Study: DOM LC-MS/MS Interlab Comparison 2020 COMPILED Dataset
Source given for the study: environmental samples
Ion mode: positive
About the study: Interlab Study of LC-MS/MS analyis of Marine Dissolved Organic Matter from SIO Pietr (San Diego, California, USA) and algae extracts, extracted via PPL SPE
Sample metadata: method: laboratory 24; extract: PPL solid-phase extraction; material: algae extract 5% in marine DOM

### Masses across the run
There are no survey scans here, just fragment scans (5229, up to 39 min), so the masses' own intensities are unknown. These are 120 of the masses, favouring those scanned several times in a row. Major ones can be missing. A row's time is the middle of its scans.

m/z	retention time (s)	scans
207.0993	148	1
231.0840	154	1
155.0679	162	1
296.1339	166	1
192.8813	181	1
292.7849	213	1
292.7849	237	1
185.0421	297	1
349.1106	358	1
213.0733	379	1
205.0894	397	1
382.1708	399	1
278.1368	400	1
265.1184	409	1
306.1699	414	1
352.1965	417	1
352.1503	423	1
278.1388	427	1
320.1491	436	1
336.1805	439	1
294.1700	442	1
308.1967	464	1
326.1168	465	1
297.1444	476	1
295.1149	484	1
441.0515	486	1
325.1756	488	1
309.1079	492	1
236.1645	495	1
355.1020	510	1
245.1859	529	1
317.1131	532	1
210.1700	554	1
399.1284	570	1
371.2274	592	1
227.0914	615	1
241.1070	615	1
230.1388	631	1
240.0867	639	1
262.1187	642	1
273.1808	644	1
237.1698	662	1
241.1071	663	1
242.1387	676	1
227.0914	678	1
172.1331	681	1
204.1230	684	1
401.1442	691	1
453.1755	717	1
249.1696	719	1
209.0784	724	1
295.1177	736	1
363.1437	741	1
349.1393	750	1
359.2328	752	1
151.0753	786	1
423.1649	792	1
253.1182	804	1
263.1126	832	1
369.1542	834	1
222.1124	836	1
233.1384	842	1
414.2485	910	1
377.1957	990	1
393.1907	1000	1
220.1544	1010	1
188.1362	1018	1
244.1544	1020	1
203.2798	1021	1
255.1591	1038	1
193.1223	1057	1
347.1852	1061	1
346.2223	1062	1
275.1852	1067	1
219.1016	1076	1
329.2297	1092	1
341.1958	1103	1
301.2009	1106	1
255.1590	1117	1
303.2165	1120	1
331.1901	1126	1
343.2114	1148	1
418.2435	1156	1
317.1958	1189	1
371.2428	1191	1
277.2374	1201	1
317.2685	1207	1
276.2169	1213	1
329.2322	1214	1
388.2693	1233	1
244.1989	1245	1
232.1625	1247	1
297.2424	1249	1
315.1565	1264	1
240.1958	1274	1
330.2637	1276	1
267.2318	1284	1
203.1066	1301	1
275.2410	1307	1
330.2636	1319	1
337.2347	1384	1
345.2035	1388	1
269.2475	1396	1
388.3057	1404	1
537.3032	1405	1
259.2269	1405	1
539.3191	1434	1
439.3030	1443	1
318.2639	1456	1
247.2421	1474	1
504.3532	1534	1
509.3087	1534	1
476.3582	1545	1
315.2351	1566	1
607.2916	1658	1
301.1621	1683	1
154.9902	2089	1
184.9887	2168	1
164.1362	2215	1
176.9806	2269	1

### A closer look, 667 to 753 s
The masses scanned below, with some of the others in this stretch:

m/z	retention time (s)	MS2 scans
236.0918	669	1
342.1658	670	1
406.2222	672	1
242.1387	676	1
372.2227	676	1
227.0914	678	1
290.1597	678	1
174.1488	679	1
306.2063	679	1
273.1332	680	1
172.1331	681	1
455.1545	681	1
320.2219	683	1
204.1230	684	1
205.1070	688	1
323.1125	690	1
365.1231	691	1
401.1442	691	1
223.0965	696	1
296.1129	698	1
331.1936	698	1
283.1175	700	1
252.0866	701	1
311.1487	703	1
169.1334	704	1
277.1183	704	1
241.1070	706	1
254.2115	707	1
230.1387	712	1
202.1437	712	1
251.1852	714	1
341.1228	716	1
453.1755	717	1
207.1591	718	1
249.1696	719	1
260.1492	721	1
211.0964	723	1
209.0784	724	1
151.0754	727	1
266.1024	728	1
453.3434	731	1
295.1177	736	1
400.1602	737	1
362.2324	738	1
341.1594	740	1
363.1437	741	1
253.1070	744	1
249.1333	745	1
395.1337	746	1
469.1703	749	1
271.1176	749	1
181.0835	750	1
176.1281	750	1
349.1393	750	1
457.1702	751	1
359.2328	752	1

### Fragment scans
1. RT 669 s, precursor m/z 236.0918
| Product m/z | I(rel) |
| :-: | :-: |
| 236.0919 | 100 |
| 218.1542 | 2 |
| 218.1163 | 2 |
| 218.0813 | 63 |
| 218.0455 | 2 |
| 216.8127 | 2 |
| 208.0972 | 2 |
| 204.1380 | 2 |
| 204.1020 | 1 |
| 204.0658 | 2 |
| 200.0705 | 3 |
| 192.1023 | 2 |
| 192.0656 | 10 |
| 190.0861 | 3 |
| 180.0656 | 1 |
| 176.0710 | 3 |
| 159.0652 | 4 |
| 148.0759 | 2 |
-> Composition C12H14NO4+; not identified further. Possibly formed in the source. Estimated probability 1.00.

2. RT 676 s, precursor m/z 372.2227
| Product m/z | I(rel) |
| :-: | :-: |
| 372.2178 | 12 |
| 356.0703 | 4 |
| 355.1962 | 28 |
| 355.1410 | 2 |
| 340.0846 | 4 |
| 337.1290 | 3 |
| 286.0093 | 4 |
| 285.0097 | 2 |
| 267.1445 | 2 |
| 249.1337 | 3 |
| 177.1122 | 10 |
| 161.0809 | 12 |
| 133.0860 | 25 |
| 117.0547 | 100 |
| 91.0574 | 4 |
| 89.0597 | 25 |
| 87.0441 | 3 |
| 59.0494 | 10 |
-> Losses from the precursor: NH3 to 355.1962. Assigned ions: 355.1962 C15H31O9+, 133.0860 C6H13O3+, 117.0547 C5H9O3+. [M+NH4]+ of C15H30O9, probably COC(=O)COCCOCCOCCOCCOCCOCCO. Estimated probability 0.72. Class: Carboxylic acids and derivatives.
Candidates for C15H30O9 [M+NH4]+, with the chance of each: COC(=O)COCCOCCOCCOCCOCCOCCO (72%); O=C(O)CCOCCOCCOCCOCCOCCOCCO (5%); not listed (23%)

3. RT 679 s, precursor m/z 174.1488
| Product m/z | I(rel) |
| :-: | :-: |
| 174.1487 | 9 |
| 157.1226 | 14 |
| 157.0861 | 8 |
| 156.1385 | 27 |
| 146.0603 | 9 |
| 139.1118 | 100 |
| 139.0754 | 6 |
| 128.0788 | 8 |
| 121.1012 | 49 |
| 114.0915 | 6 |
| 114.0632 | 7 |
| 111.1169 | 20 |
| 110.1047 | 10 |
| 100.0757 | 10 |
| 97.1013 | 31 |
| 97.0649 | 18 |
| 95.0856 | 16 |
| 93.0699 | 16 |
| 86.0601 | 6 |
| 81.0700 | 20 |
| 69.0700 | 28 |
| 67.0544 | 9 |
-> Assigned ions: 156.1385 C9H18NO+, 139.1118 C9H15O+, 121.1012 C9H13+, 111.1169 C8H15+, 97.1013 C7H13+, 69.0700 C5H9+. Level 3: related to the [M+H]+ ion of Allyl hexanoate, C=CCOC(=O)CCCCC, with +H3N (+17.0265 Da). That gives C9H20NO2+. Treat the relationship as a lead only.

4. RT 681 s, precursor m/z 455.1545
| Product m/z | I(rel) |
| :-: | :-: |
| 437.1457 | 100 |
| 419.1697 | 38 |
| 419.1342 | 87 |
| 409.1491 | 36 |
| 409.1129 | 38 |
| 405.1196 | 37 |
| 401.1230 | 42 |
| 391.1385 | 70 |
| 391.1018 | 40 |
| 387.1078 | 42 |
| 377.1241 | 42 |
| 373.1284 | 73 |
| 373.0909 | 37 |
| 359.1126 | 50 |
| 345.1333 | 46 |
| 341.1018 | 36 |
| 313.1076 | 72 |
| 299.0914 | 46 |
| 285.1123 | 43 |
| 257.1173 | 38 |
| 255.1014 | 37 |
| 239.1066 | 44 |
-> Ion C21H27O11+, likely [M+H]+ of C21H26O11; structure open. Estimated probability 0.94.

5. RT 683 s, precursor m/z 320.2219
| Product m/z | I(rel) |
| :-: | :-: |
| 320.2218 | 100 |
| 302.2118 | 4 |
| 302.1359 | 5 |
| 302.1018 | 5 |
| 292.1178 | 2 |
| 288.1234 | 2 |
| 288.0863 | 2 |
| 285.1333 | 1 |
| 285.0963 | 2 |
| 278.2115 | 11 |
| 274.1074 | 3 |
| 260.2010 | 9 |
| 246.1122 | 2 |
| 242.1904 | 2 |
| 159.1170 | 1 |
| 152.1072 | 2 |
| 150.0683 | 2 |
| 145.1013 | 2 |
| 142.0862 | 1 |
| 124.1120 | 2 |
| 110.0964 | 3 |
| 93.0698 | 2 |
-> Losses from the precursor: H2O to 302.2118, C2H2O to 278.2115, C2H4O2 to 260.2010. Fragment formulas: 302.2118 C19H28NO2+, 278.2115 C17H28NO2+, 260.2010 C17H26NO+, 242.1904 C17H24N+, 124.1120 C8H14N+, 110.0964 C7H12N+. Ion C19H30NO3+, likely [M+H]+ of C19H29NO3; structure open. Estimated probability 0.79.

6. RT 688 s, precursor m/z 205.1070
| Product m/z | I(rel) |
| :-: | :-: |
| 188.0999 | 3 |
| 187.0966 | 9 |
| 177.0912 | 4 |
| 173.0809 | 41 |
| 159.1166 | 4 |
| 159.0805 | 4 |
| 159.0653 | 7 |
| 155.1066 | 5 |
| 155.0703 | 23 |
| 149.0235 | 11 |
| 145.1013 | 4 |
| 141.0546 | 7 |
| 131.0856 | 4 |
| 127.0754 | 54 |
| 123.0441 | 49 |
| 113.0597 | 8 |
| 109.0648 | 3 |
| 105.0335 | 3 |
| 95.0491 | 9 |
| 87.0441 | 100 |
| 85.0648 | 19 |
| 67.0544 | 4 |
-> Fragment formulas: 127.0754 C7H11O2+, 123.0441 C7H7O2+, 87.0441 C4H7O2+. Ion C9H17O5+, likely [M+H]+ of C9H16O5; structure open. Estimated probability 0.98.

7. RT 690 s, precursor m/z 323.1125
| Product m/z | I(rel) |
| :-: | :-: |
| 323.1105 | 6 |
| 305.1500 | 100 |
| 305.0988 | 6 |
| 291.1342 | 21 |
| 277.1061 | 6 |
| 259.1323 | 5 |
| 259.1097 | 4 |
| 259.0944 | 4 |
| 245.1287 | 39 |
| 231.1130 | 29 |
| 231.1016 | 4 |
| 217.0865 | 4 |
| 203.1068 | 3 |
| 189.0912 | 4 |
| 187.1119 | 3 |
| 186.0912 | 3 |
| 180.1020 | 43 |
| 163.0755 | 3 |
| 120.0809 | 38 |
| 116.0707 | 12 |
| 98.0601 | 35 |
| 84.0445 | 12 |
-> Likely calcium adduct ion: CaC10H23N2O7+. Estimated probability 0.55.

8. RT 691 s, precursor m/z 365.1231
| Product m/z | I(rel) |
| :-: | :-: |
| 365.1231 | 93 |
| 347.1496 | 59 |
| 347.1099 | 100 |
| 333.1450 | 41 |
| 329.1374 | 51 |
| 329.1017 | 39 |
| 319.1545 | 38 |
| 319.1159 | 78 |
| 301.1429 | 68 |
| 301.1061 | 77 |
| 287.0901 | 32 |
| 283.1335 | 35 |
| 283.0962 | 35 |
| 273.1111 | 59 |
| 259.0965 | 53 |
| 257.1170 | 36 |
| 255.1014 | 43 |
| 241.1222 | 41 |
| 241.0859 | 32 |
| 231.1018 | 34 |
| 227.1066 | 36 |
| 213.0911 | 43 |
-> Losses from the precursor: 2 H2O to 329.1017, CH2O2 + H2O to 301.1061.

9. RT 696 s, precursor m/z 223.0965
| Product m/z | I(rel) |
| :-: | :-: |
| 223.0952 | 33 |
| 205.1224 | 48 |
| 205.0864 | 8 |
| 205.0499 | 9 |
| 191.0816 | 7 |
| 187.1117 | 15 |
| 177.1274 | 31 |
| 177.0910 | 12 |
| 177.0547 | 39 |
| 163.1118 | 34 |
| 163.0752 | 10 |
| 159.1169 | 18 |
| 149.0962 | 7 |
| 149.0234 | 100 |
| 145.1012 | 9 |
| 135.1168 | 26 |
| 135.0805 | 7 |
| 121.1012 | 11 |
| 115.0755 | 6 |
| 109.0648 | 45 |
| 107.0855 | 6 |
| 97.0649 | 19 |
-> Losses from the precursor: CH2O2 to 177.0910, C2H6O to 177.0547, C2H4O2 to 163.0752. [M+H]+ of C12H14O4; a weak lead is Diethyl phthalate, CCOC(=O)c1ccccc1C(=O)OCC or something close to it. Estimated probability 0.59.
Candidates for C12H14O4 [M+H]+, with the chance of each: Diethyl phthalate, CCOC(=O)c1ccccc1C(=O)OCC (23%); not listed (77%)

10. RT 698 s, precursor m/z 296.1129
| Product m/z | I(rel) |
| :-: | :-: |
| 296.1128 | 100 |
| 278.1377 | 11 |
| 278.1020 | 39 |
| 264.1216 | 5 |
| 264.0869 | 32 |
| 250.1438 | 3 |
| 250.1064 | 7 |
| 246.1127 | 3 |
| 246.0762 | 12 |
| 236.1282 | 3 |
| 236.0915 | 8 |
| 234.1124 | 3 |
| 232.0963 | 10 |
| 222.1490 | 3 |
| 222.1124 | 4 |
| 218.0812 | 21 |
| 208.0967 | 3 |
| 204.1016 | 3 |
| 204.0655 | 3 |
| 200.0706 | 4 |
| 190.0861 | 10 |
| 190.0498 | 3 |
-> Peaks explained: 278.1020 C14H16NO5+, 264.0869 C13H14NO5+, 218.0812 C12H12NO3+. Composition C14H18NO6+; not identified further. Estimated probability 1.00.

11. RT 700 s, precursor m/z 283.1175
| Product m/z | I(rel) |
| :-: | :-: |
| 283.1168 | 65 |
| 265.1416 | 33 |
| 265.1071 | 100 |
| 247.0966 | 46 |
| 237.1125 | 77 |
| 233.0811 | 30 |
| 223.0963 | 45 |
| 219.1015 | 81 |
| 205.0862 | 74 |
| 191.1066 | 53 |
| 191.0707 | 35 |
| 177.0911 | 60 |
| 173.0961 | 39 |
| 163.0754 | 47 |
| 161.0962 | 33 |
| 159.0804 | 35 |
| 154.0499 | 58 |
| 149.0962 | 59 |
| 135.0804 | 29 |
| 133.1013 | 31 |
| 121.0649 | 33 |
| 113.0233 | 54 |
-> Losses from the precursor: H2O to 265.1071, 2 H2O to 247.0966, CH2O2 to 237.1125, CH2O2 + H2O to 219.1015. [M+H]+ of C14H18O6; a weak lead is CC1CCC2C(=O)C(=O)OC3OC4(C)CCC1C32OO4 or something close to it. Estimated probability 0.51.
Candidates for C14H18O6 [M+H]+, with the chance of each: CC1CCC2C(=O)C(=O)OC3OC4(C)CCC1C32OO4 (21%); not listed (79%)

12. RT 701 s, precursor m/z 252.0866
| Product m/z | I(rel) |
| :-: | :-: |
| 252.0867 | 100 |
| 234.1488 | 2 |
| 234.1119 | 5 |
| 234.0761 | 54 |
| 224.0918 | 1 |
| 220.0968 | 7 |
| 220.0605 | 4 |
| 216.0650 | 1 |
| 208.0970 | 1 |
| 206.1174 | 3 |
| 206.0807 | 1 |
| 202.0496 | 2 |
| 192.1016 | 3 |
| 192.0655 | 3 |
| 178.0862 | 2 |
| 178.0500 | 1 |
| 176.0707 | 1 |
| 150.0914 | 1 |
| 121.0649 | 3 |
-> Assigned product ions: 234.0761 C12H12NO4+, 220.0605 C11H10NO4+, 192.0655 C10H10NO3+, 121.0649 C8H9O+. Composition C12H14NO5+; not identified further. Estimated probability 1.00.

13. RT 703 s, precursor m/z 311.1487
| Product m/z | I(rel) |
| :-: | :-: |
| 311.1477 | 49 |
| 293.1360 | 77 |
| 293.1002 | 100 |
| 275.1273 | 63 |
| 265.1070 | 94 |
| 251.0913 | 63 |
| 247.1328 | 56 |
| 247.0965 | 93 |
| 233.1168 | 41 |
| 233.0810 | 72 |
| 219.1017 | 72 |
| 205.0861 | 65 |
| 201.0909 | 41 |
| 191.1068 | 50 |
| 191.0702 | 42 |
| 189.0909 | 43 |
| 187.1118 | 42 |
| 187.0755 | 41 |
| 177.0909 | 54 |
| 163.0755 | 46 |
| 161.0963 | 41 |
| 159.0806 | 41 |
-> Losses from the precursor: 2 H2O to 275.1273, C2H6O to 265.1070, CH2O2 + H2O to 247.1328. Ion C16H23O6+, likely [M+H]+ of C16H22O6; structure open. Estimated probability 0.93.

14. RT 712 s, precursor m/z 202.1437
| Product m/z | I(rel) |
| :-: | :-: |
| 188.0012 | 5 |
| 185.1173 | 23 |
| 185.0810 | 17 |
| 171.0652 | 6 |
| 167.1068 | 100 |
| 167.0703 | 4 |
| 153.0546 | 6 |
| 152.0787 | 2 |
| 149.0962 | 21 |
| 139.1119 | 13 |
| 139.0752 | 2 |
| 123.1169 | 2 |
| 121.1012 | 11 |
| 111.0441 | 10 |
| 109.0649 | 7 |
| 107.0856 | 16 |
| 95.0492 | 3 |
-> Fragment formulas: 185.1173 C10H17O3+, 167.1068 C10H15O2+, 149.0962 C10H13O+, 107.0856 C8H11+. Level 3: related to the [M+NH4]+ ion of gamma-Decalactone, CCCCCCC1CCC(=O)O1, with +O -H2 (+13.9793 Da). Ion C10H20NO3+, neutral C10H16O3. The scaffold is a hypothesis.

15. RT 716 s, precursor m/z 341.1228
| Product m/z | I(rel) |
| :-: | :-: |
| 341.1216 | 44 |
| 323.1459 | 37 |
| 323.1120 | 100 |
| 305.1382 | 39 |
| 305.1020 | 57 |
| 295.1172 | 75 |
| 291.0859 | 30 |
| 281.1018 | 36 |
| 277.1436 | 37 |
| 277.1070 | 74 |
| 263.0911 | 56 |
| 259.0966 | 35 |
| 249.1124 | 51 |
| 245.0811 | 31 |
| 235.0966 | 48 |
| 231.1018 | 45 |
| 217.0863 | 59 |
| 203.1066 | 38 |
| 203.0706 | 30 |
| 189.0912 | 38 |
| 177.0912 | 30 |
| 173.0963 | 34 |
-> Fragment formulas: 323.1120 C16H19O7+, 295.1172 C15H19O6+. Ion C16H21O8+, likely [M+H]+ of C16H20O8; structure open. Estimated probability 0.86.

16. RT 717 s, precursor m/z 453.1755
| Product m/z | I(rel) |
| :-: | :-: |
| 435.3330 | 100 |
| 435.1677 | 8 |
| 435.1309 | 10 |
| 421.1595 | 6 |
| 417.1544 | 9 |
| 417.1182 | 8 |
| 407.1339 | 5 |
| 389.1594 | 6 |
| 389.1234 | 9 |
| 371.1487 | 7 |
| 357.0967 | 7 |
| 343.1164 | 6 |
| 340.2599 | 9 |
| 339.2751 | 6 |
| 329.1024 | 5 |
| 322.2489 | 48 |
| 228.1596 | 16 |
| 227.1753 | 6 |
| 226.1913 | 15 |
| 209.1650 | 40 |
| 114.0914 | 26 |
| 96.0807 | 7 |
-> Small ions: 114.0914 C6H12NO+, 96.0807 C6H10N+.

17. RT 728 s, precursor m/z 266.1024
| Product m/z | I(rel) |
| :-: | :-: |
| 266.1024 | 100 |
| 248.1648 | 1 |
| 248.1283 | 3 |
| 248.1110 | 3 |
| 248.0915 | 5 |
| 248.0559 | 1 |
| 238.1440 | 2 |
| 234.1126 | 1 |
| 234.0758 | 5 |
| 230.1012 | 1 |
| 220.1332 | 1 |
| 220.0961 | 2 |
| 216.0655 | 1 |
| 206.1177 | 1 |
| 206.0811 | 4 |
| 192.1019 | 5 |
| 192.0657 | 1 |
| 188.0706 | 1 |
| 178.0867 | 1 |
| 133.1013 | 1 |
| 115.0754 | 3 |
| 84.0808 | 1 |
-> Composition C13H16NO5+; not identified further. Estimated probability 1.00.

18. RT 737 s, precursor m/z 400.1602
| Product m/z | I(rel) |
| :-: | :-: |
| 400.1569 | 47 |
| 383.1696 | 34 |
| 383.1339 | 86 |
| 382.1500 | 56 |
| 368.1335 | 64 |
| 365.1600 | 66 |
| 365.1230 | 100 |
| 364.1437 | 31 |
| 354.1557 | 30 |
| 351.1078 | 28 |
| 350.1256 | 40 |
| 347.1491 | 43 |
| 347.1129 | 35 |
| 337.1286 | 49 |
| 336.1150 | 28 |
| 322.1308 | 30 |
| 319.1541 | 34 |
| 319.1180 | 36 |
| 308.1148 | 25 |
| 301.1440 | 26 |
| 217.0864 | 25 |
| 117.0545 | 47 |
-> Losses from the precursor: NH3 to 383.1339, H2O to 382.1500, CH4O to 368.1335, H2O + NH3 to 365.1230. Composition C18H26NO9+; not identified further. This scan alone may not settle the call. Estimated probability 0.98.

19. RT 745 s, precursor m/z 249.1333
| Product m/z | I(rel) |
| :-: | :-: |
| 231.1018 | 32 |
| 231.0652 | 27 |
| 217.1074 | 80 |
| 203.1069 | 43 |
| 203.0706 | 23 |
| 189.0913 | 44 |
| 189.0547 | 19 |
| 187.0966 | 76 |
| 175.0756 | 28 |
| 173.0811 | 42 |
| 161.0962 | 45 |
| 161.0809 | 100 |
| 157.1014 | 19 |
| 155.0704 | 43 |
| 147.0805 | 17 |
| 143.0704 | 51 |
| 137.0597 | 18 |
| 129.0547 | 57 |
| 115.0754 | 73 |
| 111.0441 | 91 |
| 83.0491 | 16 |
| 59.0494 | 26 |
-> Ion C11H21O6+, likely [M+H]+ of C11H20O6; structure open. Estimated probability 0.99.

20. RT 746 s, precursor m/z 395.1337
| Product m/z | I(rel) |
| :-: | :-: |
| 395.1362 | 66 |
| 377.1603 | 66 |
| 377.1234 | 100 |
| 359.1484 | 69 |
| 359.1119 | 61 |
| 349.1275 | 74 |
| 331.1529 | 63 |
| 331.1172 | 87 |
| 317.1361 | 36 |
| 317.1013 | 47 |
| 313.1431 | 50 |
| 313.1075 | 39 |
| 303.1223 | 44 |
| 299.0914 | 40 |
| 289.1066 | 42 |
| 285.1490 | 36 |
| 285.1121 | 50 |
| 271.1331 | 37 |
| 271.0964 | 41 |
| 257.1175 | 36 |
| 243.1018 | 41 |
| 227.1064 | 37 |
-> Assigned ions: 377.1234 C19H21O8+, 349.1275 C18H21O7+, 331.1172 C18H19O6+. Composition C19H23O9+; not identified further. Estimated probability 0.98.

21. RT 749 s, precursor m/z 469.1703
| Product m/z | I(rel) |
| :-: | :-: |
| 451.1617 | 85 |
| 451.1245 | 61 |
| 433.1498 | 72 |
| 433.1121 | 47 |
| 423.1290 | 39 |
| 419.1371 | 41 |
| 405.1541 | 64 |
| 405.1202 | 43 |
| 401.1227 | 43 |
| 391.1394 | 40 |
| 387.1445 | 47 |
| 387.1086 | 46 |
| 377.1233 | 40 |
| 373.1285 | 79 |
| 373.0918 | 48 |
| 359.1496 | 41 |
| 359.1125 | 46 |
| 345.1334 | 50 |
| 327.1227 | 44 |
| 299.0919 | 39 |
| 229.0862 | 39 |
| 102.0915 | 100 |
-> Losses from the precursor: 2 H2O to 433.1498, C2H6O to 423.1290, CH2O2 + H2O to 405.1541. Fragments: 433.1498 C22H25O9+, 373.1285 C20H21O7+. Ion C22H29O11+, likely [M+H]+ of C22H28O11; structure open. Estimated probability 0.78.

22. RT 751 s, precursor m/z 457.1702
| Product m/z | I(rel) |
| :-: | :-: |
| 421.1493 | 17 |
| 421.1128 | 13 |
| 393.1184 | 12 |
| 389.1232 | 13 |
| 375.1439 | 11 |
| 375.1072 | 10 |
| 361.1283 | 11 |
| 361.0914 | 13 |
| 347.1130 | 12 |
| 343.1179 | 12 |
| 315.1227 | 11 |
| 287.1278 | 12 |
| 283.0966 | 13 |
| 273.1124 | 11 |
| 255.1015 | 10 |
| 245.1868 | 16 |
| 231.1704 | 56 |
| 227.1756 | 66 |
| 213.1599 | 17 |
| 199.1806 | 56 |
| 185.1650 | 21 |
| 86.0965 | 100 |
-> Losses from the precursor: 2 H2O to 421.1493. Small ions: 86.0965 C5H12N+. Possible markers: 86.0965 (leucine or isoleucine immonium).

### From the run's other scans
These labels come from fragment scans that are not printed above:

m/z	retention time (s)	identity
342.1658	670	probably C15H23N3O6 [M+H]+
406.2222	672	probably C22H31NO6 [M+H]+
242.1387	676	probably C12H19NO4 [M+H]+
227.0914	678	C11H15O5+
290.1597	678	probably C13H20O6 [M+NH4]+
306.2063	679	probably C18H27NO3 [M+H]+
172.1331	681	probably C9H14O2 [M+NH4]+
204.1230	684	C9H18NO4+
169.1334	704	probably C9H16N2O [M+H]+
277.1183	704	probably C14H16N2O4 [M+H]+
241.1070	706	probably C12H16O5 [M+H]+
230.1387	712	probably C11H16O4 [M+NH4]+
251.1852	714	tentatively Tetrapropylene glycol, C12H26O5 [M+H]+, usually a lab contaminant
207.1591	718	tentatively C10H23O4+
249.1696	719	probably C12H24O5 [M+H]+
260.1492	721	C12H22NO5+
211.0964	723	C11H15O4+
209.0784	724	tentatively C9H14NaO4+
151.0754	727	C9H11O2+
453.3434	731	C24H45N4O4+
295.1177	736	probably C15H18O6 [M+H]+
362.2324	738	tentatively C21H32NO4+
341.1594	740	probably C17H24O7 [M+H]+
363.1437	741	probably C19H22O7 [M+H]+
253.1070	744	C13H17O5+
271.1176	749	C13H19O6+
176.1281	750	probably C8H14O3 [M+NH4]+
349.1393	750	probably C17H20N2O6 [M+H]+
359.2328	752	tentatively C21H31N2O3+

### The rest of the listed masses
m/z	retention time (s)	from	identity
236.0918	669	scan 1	C12H14NO4+
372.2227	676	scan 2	likely COC(=O)COCCOCCOCCOCCOCCOCCO, C15H30O9 [M+NH4]+, usually a lab contaminant
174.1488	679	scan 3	C9H20NO2+
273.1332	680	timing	probably [M+H]+ of the molecule that gives 290.1597 (C13H20O6)
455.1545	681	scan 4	probably C21H26O11 [M+H]+
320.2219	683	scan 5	probably C19H29NO3 [M+H]+
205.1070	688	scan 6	probably C9H16O5 [M+H]+
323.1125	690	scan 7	probably a calcium adduct ion
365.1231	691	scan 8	unassigned
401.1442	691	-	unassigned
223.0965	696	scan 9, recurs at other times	tentatively Diethyl phthalate or an isomer, C12H14O4 [M+H]+, usually a lab contaminant (perhaps background, or a peak's tail)
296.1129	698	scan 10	C14H18NO6+
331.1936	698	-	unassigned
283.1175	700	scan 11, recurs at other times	tentatively CC1CCC2C(=O)C(=O)OC3OC4(C)CCC1C32OO4 or an isomer, C14H18O6 [M+H]+ (perhaps background, or a peak's tail)
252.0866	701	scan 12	C12H14NO5+
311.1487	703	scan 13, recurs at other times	probably C16H22O6 [M+H]+ (perhaps background, or a peak's tail)
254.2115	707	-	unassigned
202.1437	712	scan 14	probably C10H16O3 [M+NH4]+
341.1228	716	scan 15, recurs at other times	probably C16H20O8 [M+H]+ (perhaps background, or a peak's tail)
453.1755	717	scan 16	unassigned
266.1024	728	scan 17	C13H16NO5+
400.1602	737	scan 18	probably C18H26NO9+
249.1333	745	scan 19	probably C11H20O6 [M+H]+
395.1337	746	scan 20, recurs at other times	C19H23O9+ (perhaps background, or a peak's tail)
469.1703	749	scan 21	probably C22H28O11 [M+H]+
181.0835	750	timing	probably [M+Na]+ of the molecule that gives 176.1281 (C8H14O3)
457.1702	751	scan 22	unassigned

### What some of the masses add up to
- At 678 s, 2 masses probably come from one molecule, C13H20O6: 290.1597 [M+NH4]+ and 273.1332 [M+H]+.
- At 750 s, 2 masses probably come from one molecule, C8H14O3: 176.1281 [M+NH4]+ and 181.0835 [M+Na]+.